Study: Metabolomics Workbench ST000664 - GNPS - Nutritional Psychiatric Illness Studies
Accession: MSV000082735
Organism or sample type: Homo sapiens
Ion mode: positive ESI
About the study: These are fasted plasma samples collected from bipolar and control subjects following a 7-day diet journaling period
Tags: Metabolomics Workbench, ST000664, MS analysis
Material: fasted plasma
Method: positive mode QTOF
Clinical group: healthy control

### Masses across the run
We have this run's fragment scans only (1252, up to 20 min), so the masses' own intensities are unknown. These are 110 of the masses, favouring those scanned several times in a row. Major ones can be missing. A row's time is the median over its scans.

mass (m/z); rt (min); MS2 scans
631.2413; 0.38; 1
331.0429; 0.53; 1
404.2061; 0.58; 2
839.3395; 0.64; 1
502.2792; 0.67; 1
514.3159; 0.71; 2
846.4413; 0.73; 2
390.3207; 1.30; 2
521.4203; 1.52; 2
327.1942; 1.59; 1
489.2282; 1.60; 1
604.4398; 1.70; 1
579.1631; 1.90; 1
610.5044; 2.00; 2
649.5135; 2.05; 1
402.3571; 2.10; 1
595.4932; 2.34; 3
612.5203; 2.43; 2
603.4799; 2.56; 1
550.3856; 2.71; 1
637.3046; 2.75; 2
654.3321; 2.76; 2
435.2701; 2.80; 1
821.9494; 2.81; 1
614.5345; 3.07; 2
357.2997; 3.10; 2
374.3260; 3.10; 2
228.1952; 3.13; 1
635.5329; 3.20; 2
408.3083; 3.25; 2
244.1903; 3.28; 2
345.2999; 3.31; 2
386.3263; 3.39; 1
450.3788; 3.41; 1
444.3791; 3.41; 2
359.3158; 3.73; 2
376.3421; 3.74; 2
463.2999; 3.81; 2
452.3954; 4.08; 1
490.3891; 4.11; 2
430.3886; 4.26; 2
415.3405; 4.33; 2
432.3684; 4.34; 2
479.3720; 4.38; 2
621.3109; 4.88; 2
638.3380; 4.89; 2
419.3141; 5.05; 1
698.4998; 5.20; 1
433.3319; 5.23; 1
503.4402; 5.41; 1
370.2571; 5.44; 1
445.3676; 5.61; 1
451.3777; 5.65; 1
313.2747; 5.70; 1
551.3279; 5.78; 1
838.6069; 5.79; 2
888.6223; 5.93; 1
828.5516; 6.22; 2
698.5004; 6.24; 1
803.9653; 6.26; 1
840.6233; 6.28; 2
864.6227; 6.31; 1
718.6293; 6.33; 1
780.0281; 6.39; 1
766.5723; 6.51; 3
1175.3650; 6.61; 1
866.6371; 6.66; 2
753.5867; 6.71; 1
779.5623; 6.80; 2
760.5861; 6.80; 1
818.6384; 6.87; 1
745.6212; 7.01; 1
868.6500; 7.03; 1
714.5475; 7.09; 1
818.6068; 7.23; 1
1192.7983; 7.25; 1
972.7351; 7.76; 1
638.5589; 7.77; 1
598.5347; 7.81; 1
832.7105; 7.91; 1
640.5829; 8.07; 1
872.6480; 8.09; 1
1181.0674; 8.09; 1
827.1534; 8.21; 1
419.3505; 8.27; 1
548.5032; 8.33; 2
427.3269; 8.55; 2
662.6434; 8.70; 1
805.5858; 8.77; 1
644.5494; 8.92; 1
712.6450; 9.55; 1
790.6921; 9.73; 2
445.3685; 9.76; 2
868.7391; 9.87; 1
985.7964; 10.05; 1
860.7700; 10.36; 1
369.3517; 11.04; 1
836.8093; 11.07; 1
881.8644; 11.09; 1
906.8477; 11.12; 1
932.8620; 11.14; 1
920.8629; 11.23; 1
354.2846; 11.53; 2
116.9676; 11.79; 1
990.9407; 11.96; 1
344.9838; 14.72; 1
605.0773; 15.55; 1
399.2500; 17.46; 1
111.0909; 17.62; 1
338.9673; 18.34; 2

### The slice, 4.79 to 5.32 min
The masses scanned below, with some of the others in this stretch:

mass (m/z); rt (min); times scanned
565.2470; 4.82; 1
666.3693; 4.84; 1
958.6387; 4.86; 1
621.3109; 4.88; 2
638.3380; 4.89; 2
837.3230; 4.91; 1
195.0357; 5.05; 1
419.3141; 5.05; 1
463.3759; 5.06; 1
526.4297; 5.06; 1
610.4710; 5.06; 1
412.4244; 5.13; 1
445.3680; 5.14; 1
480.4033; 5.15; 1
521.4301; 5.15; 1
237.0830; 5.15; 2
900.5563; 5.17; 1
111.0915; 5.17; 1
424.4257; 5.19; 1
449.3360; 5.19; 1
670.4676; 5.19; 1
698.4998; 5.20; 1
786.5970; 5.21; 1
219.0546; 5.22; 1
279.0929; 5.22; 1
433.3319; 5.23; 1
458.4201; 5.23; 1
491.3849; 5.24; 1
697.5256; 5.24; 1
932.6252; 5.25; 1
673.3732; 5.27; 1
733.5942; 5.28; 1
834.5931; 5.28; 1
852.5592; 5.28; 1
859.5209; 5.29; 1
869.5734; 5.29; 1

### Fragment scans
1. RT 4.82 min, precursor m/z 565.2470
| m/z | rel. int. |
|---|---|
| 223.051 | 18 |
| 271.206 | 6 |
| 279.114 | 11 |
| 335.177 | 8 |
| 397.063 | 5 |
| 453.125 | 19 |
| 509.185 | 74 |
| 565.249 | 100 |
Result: Best ion formula, uncertain: C29H43O7P2+. (p = 0.58).
Peaks: 223.051 C11H12O3P+; 271.206 C19H27O+; 279.114 C15H20O3P+; 453.125 C21H27O7P2+; 509.185 C25H35O7P2+ (C4H8 lost); 565.249 C29H43O7P2+ (precursor)

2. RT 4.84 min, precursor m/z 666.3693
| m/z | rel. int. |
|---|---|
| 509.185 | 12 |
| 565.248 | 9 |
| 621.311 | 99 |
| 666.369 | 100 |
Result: Losses from the precursor: C2H7N to 621.311. Candidate ion formulas, none certain: C31H56NO14+ 0.48. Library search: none.

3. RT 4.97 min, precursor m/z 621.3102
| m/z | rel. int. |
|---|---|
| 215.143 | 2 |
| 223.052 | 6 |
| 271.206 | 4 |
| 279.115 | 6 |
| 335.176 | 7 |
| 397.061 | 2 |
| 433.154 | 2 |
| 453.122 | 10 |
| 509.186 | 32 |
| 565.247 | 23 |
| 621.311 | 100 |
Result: Ion C33H51O7P2+, likely [M+H]+ of C33H50O7P2; structure open. (p = 0.94). Likely class: Benzene and substituted derivatives.
Peaks: 215.143 C15H19O+; 223.052 C11H12O3P+; 271.206 C19H27O+; 279.115 C15H20O3P+; 397.061 C17H19O7P2+; 433.154 C19H31O7P2+; 453.122 C21H27O7P2+; 509.186 C25H35O7P2+; 565.247 C29H43O7P2+ (C4H8 lost); 621.311 C33H51O7P2+ (precursor)

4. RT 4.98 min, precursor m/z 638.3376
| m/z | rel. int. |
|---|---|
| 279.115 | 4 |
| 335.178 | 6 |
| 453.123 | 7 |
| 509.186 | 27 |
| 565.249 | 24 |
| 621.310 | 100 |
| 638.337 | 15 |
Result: Comes out with scan 3, and together they fit one molecule, C33H50O7P2, as [M+H]+ there and [M+NH4]+ here. That would make the ion C33H54NO7P2+.
Peaks: 279.115 C15H20O3P+; 335.178 C19H28O3P+; 453.123 C21H27O7P2+; 509.186 C25H35O7P2+; 565.249 C29H43O7P2+ (C4H11N lost); 621.310 C33H51O7P2+ (NH3 lost); 638.337 C33H54NO7P2+ (precursor)
Ranked candidates for C33H50O7P2 [M+NH4]+: CC(C)(C)c1ccc(OP2OCC3(CO2)COP(=O)(Oc2ccc(C(C)(C)C)cc2C(C)(C)C)OC3)c(C(C)(C)C)c1 (39%); other (61%)

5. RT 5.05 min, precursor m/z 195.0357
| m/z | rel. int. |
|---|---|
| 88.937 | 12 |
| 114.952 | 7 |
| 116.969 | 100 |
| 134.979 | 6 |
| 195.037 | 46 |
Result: Reads as inorganic or metal-containing ion. (p = 0.80)

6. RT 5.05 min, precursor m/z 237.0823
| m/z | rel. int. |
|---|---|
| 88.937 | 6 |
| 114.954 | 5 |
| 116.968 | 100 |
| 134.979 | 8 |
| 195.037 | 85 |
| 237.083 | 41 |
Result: Reads as inorganic or metal-containing ion. (p = 0.93)

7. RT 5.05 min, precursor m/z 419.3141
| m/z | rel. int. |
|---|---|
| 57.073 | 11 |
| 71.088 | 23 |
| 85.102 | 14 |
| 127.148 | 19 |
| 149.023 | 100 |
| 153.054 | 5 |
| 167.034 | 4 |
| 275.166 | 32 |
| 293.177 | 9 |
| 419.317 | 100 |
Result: [M+H]+ of C26H42O4; a weak lead is Diisononyl phthalate, CC(C)CCCCCCOC(=O)c1ccccc1C(=O)OCCCCCCC(C)C or something close to it. (p = 0.60). Likely class: Benzene and substituted derivatives.
Peaks: 85.102 C6H13+; 127.148 C9H19+; 149.023 C8H5O3+; 153.054 C8H9O3+; 167.034 C8H7O4+; 275.166 C17H23O3+; 293.177 C17H25O4+; 419.317 C26H43O4+ (precursor)

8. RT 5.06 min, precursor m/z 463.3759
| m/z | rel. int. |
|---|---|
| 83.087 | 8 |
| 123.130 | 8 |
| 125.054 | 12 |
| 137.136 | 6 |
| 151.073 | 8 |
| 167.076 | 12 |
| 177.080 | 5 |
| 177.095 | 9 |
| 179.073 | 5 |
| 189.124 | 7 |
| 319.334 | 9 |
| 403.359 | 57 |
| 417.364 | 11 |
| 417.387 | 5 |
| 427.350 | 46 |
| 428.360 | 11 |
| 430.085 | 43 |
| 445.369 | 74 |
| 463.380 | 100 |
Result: Best ion formula, uncertain: C29H51O4+. A better scan would help confirm this.

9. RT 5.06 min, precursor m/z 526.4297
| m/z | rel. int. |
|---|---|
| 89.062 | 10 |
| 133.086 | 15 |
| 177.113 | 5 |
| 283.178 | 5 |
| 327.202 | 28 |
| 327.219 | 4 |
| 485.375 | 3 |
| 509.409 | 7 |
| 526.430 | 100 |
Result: Ion C27H60NO8+, likely [M+NH4]+ of C27H56O8; structure open. (p = 0.90). Likely class: Organooxygen compounds.
Peaks: 327.202 C14H31O8+; 509.409 C27H57O8+ (NH3 lost); 526.430 C27H60NO8+ (precursor)

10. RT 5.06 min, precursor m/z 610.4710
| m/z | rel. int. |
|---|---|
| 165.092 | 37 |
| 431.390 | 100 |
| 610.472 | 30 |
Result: [M+NH4]+ of C35H60O7; a weak lead is Cc1c(C)c2c(c(C)c1OC1OC(CO)C(O)C(O)C1O)CCC(C)(CCCC(C)CCCC(C)CCCC(C)C)O2 or something close to it. (p = 0.68). Likely class: Prenol lipids.
Peaks: 165.092 C10H13O2+; 431.390 C29H51O2+; 610.472 C35H64NO7+ (precursor)

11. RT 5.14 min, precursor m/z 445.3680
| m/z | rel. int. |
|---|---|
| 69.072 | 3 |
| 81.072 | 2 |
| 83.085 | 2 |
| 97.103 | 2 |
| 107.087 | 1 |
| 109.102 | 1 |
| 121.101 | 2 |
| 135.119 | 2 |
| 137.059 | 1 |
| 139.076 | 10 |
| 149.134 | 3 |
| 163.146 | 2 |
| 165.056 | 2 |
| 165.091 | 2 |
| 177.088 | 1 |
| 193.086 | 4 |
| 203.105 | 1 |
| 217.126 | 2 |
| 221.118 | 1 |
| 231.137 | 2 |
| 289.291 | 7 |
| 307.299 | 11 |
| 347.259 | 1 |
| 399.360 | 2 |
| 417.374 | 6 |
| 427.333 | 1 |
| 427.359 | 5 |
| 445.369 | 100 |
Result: The ion is C29H49O3+. (p = 0.98).
Peaks: 83.085 C6H11+; 107.087 C8H11+; 109.102 C8H13+; 121.101 C9H13+; 137.059 C8H9O2+; 139.076 C8H11O2+; 165.091 C10H13O2+; 193.086 C11H13O3+; 221.118 C13H17O3+; 231.137 C15H19O2+; 307.299 C21H39O+; 347.259 C22H35O3+ (C7H14 lost); 399.360 C28H47O+ (CH2O2 lost); 417.374 C28H49O2+ (CO lost); 427.359 C29H47O2+ (H2O lost); 445.369 C29H49O3+ (precursor)
Ranked candidates for C29H48O3 [M+H]+: CC(=CCC1=C(C)C(=O)C2(C)OC2(C)C1=O)CCCC(C)CCCC(C)CCCC(C)C (6%); Cc1c(C)c2c(c(C=O)c1O)CCC(C)(CCCC(C)CCCC(C)CCCC(C)C)O2 (4%); other (90%)

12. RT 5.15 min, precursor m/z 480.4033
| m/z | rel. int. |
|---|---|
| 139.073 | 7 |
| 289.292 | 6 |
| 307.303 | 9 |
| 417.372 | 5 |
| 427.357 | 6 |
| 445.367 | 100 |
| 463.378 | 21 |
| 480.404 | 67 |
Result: Ion C29H54NO4+, likely [M+NH4]+ of C29H50O4; structure open. (p = 0.81).
Peaks: 417.372 C28H49O2+ (CH5NO2 lost); 427.357 C29H47O2+ (2 H2O + NH3 lost); 445.367 C29H49O3+ (H2O + NH3 lost); 463.378 C29H51O4+ (NH3 lost); 480.404 C29H54NO4+ (precursor)
Ranked candidates for C29H50O4 [M+NH4]+: Alpha-Tocospiro A, CC(=O)C1(O)C(C)=C(C)C(=O)C12CCC(C)(CCCC(C)CCCC(C)CCCC(C)C)O2 (19%); CC1=C(C)C(=O)C2(CCC(C)(O)CCCC(C)CCCC(C)CCCC(C)C)OC2(C)C1=O (12%); CC(=O)C12OC(C)(CCCC(C)CCCC(C)CCCC(C)C)CCC1(O)C(=O)C(C)=C2C (7%); other (62%)

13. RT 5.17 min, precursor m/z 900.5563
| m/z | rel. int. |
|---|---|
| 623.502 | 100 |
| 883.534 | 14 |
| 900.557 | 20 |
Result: Ion C47H83NO13P+, likely [M+NH4]+ of C47H79O13P; structure open. (p = 0.90).
Peaks: 883.534 C47H80O13P+ (NH3 lost); 900.557 C47H83NO13P+ (precursor)

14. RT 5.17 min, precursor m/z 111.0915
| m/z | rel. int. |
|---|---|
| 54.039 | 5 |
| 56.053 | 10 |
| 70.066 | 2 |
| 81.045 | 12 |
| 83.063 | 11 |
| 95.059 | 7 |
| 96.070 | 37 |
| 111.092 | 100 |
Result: The ion is C6H11N2+.

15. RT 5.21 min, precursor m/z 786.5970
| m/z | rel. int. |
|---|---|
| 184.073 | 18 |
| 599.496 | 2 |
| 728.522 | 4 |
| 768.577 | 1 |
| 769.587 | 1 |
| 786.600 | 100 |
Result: [M+H]+ of PC 36:2, C44H84NO8P (rule-based lipid annotation).
Peaks: 184.073 C5H15NO4P+; 728.522 C40H75NO8P+ (C4H10 lost); 786.600 C44H85NO8P+ (precursor)

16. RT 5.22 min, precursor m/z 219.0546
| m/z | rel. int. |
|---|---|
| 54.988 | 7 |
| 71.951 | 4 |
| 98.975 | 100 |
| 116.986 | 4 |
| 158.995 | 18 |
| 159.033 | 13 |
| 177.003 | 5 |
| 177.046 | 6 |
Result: Reads as metal adduct ion. (p = 0.60)

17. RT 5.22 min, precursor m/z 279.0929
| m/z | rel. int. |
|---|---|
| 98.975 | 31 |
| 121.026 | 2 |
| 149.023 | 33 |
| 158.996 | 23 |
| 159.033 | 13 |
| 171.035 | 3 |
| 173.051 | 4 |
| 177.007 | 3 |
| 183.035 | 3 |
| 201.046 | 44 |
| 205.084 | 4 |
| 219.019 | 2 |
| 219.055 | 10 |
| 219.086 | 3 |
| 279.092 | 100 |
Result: [M+H]+ of C18H15OP: Triphenylphosphine oxide, O=P(c1ccccc1)(c1ccccc1)c1ccccc1, or an isomer much like it.

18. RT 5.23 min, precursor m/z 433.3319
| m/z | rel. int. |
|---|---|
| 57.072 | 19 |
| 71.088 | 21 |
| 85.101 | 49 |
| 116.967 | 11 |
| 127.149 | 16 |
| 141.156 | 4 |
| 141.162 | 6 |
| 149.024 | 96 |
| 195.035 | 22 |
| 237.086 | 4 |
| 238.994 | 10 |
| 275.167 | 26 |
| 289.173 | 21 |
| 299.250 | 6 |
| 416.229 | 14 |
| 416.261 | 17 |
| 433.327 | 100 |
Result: Small ions: 127.149 C9H19+, 85.101 C6H13+. No confident formula. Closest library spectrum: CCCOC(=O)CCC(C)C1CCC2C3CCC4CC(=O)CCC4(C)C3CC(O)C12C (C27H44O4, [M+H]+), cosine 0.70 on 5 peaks; too weak to name it.

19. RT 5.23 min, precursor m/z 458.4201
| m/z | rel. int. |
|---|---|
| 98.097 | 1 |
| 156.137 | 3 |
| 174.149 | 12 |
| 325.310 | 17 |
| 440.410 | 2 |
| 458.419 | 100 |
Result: Ion C27H56NO4+, likely [M+H]+ of C27H55NO4; structure open. (p = 0.94). Likely class: Fatty Acyls.
Peaks: 98.097 C6H12N+; 156.137 C9H18NO+; 174.149 C9H20NO2+; 325.310 C21H41O2+; 440.410 C27H54NO3+ (H2O lost); 458.419 C27H56NO4+ (precursor)
Ranked candidates for C27H55NO4 [M+H]+: CCCCCCCCCCCCCCCCCC(=O)OC(C)CN(CC(C)O)CC(C)O (in silico) (10%); other (90%)

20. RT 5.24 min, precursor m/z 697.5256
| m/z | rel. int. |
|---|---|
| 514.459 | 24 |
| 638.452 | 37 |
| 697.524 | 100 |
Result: Lipid SM 32:1;O2 (C37H75N2O6P, [M+Na]+); chains and positions are not fixed. (p = 0.97).
Peaks: 514.459 C32H61NNaO2+; 638.452 C34H66NNaO6P+ (C3H9N lost); 697.524 C37H75N2NaO6P+ (precursor)

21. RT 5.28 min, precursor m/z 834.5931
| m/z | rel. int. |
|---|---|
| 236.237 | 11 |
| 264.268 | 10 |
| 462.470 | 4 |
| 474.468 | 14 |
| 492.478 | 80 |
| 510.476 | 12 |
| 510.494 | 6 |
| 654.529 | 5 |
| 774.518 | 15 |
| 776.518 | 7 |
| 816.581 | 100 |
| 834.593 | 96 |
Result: Tentatively the lipid Hex2Cer 32:1;O2 (C44H83NO13, [M+H]+). (p = 0.57).
Peaks: 236.237 C16H30N+; 264.268 C18H34N+; 462.470 C31H60NO+; 474.468 C32H60NO+; 492.478 C32H62NO2+; 654.529 C38H72NO7+; 774.518 C41H74O13+•; 776.518 C40H74NO13+ (C4H10 lost); 816.581 C44H82NO12+ (H2O lost); 834.593 C44H84NO13+ (precursor)

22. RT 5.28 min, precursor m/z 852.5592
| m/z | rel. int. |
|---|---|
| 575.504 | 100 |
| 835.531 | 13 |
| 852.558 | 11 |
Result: Ion C43H83NO13P+, likely [M+NH4]+ of C43H79O13P; structure open. (p = 0.97).
Peaks: 575.504 C37H67O4+; 835.531 C43H80O13P+ (NH3 lost); 852.558 C43H83NO13P+ (precursor)

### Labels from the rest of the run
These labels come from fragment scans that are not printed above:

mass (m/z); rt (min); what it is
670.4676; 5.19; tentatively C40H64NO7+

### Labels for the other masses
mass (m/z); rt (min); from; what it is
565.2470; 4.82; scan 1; tentatively C29H43O7P2+
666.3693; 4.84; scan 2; no label
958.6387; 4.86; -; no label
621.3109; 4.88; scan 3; probably C33H50O7P2 [M+H]+
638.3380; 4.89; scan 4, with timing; probably [M+NH4]+ of the molecule that gives 621.3109 (C33H50O7P2)
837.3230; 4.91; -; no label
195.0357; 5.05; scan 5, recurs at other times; probably an inorganic or metal-containing ion (perhaps background, or a peak's tail)
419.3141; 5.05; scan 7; tentatively Diisononyl phthalate or an isomer, C26H42O4 [M+H]+, usually a lab contaminant
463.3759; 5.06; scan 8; tentatively C29H51O4+
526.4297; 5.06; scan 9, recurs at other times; probably C27H56O8 [M+NH4]+ (perhaps background, or a peak's tail)
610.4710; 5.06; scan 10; tentatively Cc1c(C)c2c(c(C)c1OC1OC(CO)C(O)C(O)C1O)CCC(C)(CCCC(C)CCCC(C)CCCC(C)C)O2 or an isomer, C35H60O7 [M+NH4]+
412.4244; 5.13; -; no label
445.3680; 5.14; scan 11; C29H49O3+
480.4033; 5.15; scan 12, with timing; probably C29H50O4 [M+NH4]+, though it may just be [M+Na]+ of the molecule that gives 458.4201 (C27H55NO4)
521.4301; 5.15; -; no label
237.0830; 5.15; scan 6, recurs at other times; probably an inorganic or metal-containing ion (perhaps background, or a peak's tail)
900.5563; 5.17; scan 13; probably C47H79O13P [M+NH4]+
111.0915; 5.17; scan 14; probably C6H11N2+
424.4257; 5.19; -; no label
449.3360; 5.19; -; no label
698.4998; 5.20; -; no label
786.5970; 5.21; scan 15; PC 36:2, C44H84NO8P [M+H]+
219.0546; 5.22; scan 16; probably a metal adduct ion
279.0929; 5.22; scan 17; likely Triphenylphosphine oxide or an isomer, C18H15OP [M+H]+, usually a lab contaminant
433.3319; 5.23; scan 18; no label
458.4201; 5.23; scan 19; probably C27H55NO4 [M+H]+
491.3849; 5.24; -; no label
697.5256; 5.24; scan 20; SM 32:1;O2, C37H75N2O6P [M+Na]+
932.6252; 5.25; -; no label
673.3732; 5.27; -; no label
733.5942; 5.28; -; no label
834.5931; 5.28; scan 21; tentatively Hex2Cer 32:1;O2, C44H83NO13 [M+H]+
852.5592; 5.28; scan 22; probably C43H79O13P [M+NH4]+
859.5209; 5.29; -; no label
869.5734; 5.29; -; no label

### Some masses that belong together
- At 4.88 min, 2 masses probably come from one molecule, C33H50O7P2: 621.3109 [M+H]+ and 638.3380 [M+NH4]+.